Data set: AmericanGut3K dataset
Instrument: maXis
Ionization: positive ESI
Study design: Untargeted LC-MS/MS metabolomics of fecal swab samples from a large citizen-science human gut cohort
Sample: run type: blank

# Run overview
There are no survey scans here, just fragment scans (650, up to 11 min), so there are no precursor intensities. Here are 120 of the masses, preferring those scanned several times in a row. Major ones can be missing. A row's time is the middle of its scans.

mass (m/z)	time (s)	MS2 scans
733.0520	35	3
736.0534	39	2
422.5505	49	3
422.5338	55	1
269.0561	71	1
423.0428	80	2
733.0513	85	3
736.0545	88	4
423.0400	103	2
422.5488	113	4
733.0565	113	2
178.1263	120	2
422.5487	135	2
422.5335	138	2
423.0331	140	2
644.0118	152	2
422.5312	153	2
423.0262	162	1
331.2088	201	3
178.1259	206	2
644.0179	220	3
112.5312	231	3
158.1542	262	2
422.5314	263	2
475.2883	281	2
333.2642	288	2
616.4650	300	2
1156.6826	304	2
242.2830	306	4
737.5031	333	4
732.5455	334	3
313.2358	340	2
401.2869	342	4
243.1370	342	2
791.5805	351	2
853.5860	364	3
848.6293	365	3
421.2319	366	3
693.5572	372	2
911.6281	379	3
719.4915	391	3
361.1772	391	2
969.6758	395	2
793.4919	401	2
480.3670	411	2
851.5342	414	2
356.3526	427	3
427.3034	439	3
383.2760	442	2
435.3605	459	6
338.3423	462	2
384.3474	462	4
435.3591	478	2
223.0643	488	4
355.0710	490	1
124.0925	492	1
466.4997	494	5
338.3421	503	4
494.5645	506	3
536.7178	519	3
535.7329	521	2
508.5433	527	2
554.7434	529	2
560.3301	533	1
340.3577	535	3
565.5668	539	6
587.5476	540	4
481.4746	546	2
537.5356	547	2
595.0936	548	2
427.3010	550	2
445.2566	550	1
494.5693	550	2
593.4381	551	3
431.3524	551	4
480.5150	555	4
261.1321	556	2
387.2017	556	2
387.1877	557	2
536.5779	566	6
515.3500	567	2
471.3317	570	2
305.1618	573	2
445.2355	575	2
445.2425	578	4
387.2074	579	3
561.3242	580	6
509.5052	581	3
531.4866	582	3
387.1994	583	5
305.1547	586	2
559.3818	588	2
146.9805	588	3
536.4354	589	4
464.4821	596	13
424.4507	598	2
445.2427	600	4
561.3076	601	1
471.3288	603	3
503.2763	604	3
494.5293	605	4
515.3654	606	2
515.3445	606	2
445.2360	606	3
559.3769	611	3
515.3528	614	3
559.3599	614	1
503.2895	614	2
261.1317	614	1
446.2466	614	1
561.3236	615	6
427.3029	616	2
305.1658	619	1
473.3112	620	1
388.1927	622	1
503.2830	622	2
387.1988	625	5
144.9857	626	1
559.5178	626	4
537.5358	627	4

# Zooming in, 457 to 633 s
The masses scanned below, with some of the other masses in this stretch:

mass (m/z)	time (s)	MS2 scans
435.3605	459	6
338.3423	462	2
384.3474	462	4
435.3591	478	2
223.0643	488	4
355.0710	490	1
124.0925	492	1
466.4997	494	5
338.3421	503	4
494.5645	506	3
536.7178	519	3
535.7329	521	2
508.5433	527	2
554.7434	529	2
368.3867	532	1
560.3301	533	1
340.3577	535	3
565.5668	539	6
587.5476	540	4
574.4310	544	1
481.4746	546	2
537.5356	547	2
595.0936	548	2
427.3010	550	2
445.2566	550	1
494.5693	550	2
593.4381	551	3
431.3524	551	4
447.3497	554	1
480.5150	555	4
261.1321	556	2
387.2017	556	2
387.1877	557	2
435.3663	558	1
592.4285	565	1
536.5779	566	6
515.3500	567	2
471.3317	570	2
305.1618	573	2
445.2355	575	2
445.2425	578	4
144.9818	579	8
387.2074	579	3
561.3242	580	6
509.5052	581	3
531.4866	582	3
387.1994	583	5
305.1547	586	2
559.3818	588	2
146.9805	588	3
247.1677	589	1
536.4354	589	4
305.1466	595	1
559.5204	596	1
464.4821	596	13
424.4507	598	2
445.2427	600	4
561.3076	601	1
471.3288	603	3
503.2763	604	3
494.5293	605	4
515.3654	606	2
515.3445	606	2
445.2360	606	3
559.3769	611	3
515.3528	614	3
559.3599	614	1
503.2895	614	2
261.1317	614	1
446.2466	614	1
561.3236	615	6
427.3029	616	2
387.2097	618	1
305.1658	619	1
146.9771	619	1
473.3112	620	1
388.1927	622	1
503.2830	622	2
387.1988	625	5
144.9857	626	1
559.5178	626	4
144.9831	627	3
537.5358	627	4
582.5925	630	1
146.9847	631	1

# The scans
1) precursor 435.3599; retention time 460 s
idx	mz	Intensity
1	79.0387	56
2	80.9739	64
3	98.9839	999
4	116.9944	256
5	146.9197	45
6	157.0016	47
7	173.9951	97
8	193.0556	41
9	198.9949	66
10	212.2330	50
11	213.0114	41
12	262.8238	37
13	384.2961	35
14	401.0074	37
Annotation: Tris(2-ethylhexyl)phosphate, CCCCC(CC)COP(=O)(OCC(CC)CCCC)OCC(CC)CCCC or a close isomer (C24H51O4P, [M+H]+). Estimated probability 0.95. Likely class: Organic phosphoric acids and derivatives.
Possible structures for C24H51O4P [M+H]+ (probability): Tris(2-ethylhexyl)phosphate, CCCCC(CC)COP(=O)(OCC(CC)CCCC)OCC(CC)CCCC 0.44; not listed 0.56
Assigned peaks: 80.9739 H2O3P+; 98.9839 H4O4P+

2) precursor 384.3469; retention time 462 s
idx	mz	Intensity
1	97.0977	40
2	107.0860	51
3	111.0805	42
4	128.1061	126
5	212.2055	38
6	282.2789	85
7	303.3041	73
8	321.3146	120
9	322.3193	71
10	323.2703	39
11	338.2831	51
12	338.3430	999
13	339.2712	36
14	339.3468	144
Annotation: C23H46NO3+; most likely C23H45NO3 as [M+H]+. No structure assigned. Estimated probability 0.99.
Possible structures for C23H45NO3 [M+H]+ (probability): 23-amino-23-oxotricosanoic acid, NC(=O)CCCCCCCCCCCCCCCCCCCCCC(=O)O 0.19; not listed 0.81
Assigned peaks: 107.0860 C8H11+; 111.0805 C7H11O+; 128.1061 C7H14NO+; 282.2789 C18H36NO+; 303.3041 C22H39+; 321.3146 C22H41O+ (CH5NO2 lost); 338.3430 C22H44NO+ (CH2O2 lost)

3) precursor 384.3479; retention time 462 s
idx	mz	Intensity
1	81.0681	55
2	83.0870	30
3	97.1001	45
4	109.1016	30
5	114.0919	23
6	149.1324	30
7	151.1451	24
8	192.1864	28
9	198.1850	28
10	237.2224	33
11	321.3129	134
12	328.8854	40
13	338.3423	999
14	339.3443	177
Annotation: C23H46NO3+; most likely C23H45NO3 as [M+H]+. No structure assigned. Estimated probability 0.91.
Possible structures for C23H45NO3 [M+H]+ (probability): 23-amino-23-oxotricosanoic acid, NC(=O)CCCCCCCCCCCCCCCCCCCCCC(=O)O 0.09; 2-amino-8-oxotricosanoic acid, CCCCCCCCCCCCCCCC(=O)CCCCCC(N)C(=O)O 0.05; not listed 0.86
Assigned peaks: 97.1001 C7H13+; 321.3129 C22H41O+ (CH5NO2 lost); 338.3423 C22H44NO+ (CH2O2 lost)

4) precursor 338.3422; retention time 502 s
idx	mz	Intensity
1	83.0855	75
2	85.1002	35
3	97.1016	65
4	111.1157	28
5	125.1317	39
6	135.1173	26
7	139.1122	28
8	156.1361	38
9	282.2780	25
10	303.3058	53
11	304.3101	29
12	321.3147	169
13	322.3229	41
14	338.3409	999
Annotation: C22H44NO+; most likely C22H43NO as [M+H]+. No structure assigned. Estimated probability 0.96. Likely class: Fatty Acyls.
Assigned peaks: 83.0855 C6H11+; 85.1002 C6H13+; 97.1016 C7H13+; 111.1157 C8H15+; 125.1317 C9H17+; 135.1173 C10H15+; 139.1122 C9H15O+; 282.2780 C18H36NO+ (C4H8 lost); 303.3058 C22H39+ (H2O + NH3 lost); 321.3147 C22H41O+ (NH3 lost); 338.3409 precursor

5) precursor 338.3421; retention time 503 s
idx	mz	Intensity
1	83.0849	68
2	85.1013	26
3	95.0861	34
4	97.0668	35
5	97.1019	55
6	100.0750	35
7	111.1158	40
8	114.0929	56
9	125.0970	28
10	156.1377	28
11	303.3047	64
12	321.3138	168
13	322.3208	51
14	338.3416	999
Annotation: C22H44NO+; most likely C22H43NO as [M+H]+. No structure assigned. Estimated probability 0.96. Likely class: Fatty Acyls.
Assigned peaks: 83.0849 C6H11+; 85.1013 C6H13+; 95.0861 C7H11+; 97.1019 C7H13+; 100.0750 C5H10NO+; 111.1158 C8H15+; 156.1377 C9H18NO+; 303.3047 C22H39+ (H2O + NH3 lost); 321.3138 C22H41O+ (NH3 lost); 338.3416 precursor

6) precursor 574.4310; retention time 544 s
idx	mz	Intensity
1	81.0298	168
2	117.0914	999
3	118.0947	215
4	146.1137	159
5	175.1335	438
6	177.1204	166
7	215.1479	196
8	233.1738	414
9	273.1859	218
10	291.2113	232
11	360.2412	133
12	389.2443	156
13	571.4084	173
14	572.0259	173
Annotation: Tentative composition C31H60NO8+. Estimated probability 0.59.
Assigned peaks: 117.0914 C6H13O2+; 175.1335 C9H19O3+; 233.1738 C12H25O4+; 273.1859 C18H25O2+; 291.2113 C22H27+

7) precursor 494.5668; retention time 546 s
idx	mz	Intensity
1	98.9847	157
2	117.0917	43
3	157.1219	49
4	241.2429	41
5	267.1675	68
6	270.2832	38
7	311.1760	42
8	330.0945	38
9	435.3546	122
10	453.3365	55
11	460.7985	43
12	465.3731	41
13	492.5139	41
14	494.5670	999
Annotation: Tentative composition C34H72N+. This scan alone may not settle the call.

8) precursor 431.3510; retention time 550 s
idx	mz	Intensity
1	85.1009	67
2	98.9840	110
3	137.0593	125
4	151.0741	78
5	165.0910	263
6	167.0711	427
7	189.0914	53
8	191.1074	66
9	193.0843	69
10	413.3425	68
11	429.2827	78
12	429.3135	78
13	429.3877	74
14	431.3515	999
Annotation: The ion is C28H47O3+.

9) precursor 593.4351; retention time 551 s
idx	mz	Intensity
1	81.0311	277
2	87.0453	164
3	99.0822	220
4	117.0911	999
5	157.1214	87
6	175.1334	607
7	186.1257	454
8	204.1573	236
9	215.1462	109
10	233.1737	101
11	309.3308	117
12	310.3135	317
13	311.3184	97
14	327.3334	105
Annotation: Tentatively the lipid HexCer 24:1;O3 (C30H57NO9, [M+NH4]+). This scan alone may not settle the call. Estimated probability 0.53.
Assigned peaks: 117.0911 C6H13O2+; 157.1214 C9H17O2+; 175.1334 C9H19O3+; 233.1737 C12H25O4+

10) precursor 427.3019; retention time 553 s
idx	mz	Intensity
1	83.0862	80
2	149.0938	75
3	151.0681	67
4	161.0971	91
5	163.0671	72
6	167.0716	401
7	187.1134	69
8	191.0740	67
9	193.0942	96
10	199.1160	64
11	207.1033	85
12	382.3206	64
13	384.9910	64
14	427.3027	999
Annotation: Tentative composition C22H44NaO6+. This scan alone may not settle the call.

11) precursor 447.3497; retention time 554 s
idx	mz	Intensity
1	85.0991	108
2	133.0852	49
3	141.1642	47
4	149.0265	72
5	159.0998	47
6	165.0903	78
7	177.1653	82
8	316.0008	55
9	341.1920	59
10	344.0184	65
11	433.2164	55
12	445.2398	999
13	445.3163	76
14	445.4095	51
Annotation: Tentative composition C28H47O4+. This scan alone may not settle the call. Much of the strong signal is not assigned to this ion.

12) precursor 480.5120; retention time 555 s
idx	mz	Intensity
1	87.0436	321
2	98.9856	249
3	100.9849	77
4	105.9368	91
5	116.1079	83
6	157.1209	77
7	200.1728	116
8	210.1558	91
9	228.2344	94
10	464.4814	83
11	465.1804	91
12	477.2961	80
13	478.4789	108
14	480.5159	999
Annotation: Tentative composition C32H66NO+. This scan alone may not settle the call.

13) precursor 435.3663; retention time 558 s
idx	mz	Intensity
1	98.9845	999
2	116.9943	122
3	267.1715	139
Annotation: Tentative composition C24H51O6+. May be an in-source fragment. Much of the strong signal is not assigned to this ion.

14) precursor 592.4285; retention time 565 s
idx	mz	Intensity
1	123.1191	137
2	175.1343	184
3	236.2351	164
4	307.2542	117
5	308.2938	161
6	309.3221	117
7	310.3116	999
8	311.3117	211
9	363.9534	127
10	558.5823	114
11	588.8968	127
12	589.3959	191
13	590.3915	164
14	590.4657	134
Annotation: Not annotated.

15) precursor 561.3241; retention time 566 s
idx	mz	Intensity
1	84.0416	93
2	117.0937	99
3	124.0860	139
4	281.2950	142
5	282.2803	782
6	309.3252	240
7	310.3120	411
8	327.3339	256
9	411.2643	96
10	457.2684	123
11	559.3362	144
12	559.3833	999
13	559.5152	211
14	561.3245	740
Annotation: Small ions: 124.0860 C6H10N3+.

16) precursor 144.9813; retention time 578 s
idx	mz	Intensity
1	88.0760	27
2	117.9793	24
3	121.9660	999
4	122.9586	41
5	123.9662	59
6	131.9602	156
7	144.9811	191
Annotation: Likely inorganic or metal-containing ion. Estimated probability 0.80.

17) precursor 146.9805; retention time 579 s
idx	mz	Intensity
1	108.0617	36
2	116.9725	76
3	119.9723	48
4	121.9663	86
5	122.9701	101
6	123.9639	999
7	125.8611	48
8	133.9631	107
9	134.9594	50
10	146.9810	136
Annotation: Likely inorganic or metal-containing ion. Estimated probability 0.80.

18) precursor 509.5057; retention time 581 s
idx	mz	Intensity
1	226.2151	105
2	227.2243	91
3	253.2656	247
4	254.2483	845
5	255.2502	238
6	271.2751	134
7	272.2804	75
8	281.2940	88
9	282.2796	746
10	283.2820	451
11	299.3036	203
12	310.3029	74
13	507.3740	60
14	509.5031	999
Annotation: C32H65N2O2+; most likely C32H64N2O2 as [M+H]+. No structure assigned. Estimated probability 0.92. Likely class: Fatty Acyls.
Possible structures for C32H64N2O2 [M+H]+ (probability): N-[2-(tetradecanoylamino)ethyl]hexadecanamide, CCCCCCCCCCCCCCCC(=O)NCCNC(=O)CCCCCCCCCCCCC 0.50; not listed 0.50
Assigned peaks: 226.2151 C14H28NO+; 254.2483 C16H32NO+; 271.2751 C16H35N2O+; 281.2940 C18H37N2+; 282.2796 C18H36NO+; 299.3036 C18H39N2O+; 509.5031 precursor

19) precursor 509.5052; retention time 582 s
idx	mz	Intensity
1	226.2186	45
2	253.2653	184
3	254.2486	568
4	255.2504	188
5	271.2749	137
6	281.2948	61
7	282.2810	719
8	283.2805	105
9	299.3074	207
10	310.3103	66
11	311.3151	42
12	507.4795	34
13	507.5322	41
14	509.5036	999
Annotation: Tentative composition C32H65N2O2+. This scan alone may not settle the call.

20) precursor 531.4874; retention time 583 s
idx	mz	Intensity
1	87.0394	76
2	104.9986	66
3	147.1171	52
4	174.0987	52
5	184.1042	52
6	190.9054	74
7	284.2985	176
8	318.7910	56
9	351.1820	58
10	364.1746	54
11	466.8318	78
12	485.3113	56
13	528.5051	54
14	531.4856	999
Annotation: Comes out with scan 18, and together they fit one molecule, C32H64N2O2, as [M+H]+ there and [M+Na]+ here. The ion is then C32H64N2NaO2+.

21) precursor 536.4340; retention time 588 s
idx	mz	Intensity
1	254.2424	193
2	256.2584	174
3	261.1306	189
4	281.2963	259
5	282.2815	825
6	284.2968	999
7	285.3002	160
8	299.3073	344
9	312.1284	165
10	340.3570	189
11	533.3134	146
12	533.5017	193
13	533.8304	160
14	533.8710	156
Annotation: No confident match or formula.

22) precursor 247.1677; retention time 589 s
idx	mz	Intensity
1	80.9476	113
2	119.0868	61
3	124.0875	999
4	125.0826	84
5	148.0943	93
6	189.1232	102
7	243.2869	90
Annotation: Tentative composition C12H19N6+. Estimated probability 0.73.
Assigned peaks: 124.0875 C6H10N3+; 125.0826 C5H9N4+

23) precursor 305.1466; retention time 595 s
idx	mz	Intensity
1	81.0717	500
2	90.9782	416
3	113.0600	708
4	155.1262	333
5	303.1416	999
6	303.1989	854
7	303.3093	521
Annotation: Tentative composition C14H22N2NaO4+. This scan alone may not settle the call.

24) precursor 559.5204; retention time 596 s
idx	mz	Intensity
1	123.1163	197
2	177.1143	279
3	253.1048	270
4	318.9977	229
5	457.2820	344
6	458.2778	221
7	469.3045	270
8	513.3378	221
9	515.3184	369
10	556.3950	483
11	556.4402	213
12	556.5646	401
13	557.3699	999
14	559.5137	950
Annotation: Tentative composition C34H68N2NaO2+. Another ion of the same compound would help confirm this.

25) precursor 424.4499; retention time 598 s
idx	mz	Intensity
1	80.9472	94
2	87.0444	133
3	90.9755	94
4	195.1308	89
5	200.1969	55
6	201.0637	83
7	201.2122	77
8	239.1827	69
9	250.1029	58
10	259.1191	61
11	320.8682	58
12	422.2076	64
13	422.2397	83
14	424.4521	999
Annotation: Tentative composition C28H58NO+. This scan alone may not settle the call.

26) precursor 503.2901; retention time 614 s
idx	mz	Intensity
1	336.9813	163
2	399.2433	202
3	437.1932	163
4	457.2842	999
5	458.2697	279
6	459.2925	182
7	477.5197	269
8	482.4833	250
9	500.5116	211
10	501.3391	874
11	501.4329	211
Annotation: Losses from the precursor: CH3NO to 458.2697, CH2O2 to 457.2842.

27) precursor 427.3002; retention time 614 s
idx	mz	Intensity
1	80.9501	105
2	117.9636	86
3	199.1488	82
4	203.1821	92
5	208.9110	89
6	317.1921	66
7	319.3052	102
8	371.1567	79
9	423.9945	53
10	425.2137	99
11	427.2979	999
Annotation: Tentative composition C23H43N2O3S+. This scan alone may not settle the call.

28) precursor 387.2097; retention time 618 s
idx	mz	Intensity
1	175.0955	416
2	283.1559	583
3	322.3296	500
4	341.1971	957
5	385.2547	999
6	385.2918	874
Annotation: Tentative composition C22H31N2O2S+. This scan alone may not settle the call.

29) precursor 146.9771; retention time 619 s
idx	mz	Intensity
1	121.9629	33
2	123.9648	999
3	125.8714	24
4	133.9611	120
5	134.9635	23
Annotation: Likely inorganic or metal-containing ion. Estimated probability 0.80.

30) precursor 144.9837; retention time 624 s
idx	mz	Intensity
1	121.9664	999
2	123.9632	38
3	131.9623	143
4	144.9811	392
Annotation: Likely inorganic or metal-containing ion. Estimated probability 0.80.

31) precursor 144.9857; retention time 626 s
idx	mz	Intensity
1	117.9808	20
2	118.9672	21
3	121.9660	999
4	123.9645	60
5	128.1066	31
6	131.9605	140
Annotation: Tentative composition C5H2N2NaS+. Much of the strong signal is not assigned to this ion.

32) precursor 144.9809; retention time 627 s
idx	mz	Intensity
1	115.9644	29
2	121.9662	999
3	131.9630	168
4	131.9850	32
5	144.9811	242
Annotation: Tentative composition C2H7ClO3P+. This scan alone may not settle the call. Much of the strong signal is not assigned to this ion.

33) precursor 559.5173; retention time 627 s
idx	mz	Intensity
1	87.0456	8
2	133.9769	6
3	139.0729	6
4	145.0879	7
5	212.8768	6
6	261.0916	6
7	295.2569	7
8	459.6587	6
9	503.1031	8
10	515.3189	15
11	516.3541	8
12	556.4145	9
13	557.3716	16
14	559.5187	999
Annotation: Tentative composition C34H68N2NaO2+. Another ion of the same compound would help confirm this.

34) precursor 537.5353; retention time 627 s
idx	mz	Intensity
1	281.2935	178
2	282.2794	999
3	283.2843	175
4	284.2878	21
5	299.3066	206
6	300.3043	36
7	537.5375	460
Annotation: Tentatively N-[2-(hexadecanoylamino)ethyl]hexadecanamide, CCCCCCCCCCCCCCCC(=O)NCCNC(=O)CCCCCCCCCCCCCCC or a related isomer (C34H68N2O2, [M+H]+). Estimated probability 0.68. Likely class: Fatty Acyls.
Assigned peaks: 281.2935 C18H37N2+; 282.2794 C18H36NO+; 299.3066 C18H39N2O+; 537.5375 precursor

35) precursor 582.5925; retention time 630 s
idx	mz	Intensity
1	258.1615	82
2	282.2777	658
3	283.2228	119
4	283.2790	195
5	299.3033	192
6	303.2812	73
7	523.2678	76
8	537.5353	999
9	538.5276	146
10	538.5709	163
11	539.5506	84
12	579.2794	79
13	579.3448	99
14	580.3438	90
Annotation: Tentative composition C36H76N3O2+. This scan alone may not settle the call. Estimated probability 0.69.
Possible structures for C36H72N2O2 [M+NH4]+ (probability): N-[2-(hexadecanoylamino)ethyl]octadecanamide, CCCCCCCCCCCCCCCCCC(=O)NCCNC(=O)CCCCCCCCCCCCCCC 0.30; not listed 0.70
Assigned peaks: 282.2777 C18H36NO+; 299.3033 C18H39N2O+; 537.5353 C34H69N2O2+ (C2H7N lost); 538.5276 C33H68N3O2+ (C3H8 lost); 539.5506 C34H71N2O2+ (C2H5N lost)

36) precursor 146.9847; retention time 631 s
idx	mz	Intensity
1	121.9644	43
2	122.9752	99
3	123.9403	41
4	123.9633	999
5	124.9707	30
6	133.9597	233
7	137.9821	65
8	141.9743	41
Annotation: Likely inorganic or metal-containing ion. Estimated probability 0.80.

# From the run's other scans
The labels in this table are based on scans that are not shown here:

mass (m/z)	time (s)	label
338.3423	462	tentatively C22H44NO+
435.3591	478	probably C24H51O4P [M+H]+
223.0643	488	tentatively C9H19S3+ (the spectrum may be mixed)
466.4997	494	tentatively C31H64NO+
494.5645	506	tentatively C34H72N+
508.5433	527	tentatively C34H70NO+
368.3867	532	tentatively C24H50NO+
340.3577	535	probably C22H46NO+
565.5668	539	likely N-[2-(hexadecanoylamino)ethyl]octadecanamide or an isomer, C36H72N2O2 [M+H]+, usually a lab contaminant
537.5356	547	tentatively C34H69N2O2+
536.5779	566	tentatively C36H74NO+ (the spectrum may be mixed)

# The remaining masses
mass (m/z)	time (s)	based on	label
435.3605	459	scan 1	Tris(2-ethylhexyl)phosphate or an isomer, C24H51O4P [M+H]+, usually a lab contaminant
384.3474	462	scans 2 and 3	probably C23H45NO3 [M+H]+
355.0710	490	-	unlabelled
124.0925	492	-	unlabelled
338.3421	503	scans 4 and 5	probably C22H43NO [M+H]+
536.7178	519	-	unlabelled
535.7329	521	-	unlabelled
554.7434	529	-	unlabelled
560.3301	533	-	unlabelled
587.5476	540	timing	probably [M+Na]+ of the molecule that gives 565.5668 (likely N-[2-(hexadecanoylamino)ethyl]octadecanamide or an isomer), usually a lab contaminant
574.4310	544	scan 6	tentatively C31H60NO8+
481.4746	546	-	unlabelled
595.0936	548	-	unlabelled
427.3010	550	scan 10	tentatively C22H44NaO6+
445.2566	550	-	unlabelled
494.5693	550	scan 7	tentatively C34H72N+
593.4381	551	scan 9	tentatively HexCer 24:1;O3, C30H57NO9 [M+NH4]+
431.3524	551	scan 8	probably C28H47O3+
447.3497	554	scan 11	tentatively C28H47O4+ (the spectrum may be mixed)
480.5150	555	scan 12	tentatively C32H66NO+
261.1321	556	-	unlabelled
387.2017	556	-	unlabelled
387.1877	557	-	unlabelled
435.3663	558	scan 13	tentatively C24H51O6+ (the spectrum may be mixed)
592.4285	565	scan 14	unlabelled
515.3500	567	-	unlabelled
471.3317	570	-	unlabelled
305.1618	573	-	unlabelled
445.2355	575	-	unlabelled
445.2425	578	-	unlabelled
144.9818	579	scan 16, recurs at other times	probably an inorganic or metal-containing ion (perhaps background, or a peak's tail)
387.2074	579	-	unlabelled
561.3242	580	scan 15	unlabelled
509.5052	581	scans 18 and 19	probably C32H64N2O2 [M+H]+
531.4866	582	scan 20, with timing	probably [M+Na]+ of the molecule that gives 509.5052 (C32H64N2O2)
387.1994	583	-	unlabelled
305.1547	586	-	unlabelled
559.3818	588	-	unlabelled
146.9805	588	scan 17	probably an inorganic or metal-containing ion
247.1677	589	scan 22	tentatively C12H19N6+
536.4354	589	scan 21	unlabelled
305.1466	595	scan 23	tentatively C14H22N2NaO4+
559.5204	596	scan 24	tentatively C34H68N2NaO2+
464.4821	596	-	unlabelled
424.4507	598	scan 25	tentatively C28H58NO+
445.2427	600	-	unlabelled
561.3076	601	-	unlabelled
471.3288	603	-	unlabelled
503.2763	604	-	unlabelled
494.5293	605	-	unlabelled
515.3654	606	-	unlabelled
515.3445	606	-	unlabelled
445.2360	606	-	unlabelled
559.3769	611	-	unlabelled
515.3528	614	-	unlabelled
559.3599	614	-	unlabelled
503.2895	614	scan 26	unlabelled
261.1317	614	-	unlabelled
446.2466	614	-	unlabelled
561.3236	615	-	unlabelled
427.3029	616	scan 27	tentatively C23H43N2O3S+
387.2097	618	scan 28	tentatively C22H31N2O2S+
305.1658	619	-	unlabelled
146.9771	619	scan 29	probably an inorganic or metal-containing ion
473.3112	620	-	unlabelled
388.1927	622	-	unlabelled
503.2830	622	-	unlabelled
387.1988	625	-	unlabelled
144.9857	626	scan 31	tentatively C5H2N2NaS+ (the spectrum may be mixed)
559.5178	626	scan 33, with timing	probably [M+Na]+ of the molecule that gives 537.5358 (tentatively N-[2-(hexadecanoylamino)ethyl]hexadecanamide or an isomer), usually a lab contaminant
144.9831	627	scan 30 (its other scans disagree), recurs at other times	probably an inorganic or metal-containing ion (perhaps background, or a peak's tail)
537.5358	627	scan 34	tentatively N-[2-(hexadecanoylamino)ethyl]hexadecanamide or an isomer, C34H68N2O2 [M+H]+, usually a lab contaminant
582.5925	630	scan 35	tentatively C36H76N3O2+
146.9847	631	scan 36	probably an inorganic or metal-containing ion

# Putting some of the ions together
- At 539 s, 2 masses probably come from one molecule, likely N-[2-(hexadecanoylamino)ethyl]octadecanamide or an isomer (C36H72N2O2), usually a lab contaminant: 565.5668 [M+H]+ and 587.5476 [M+Na]+.
- At 581 s, 2 masses probably come from one molecule, C32H64N2O2: 509.5052 [M+H]+ and 531.4866 [M+Na]+.
- At 627 s, 2 masses probably come from one molecule, tentatively N-[2-(hexadecanoylamino)ethyl]hexadecanamide or an isomer (C34H68N2O2), usually a lab contaminant: 537.5358 [M+H]+ and 559.5178 [M+Na]+.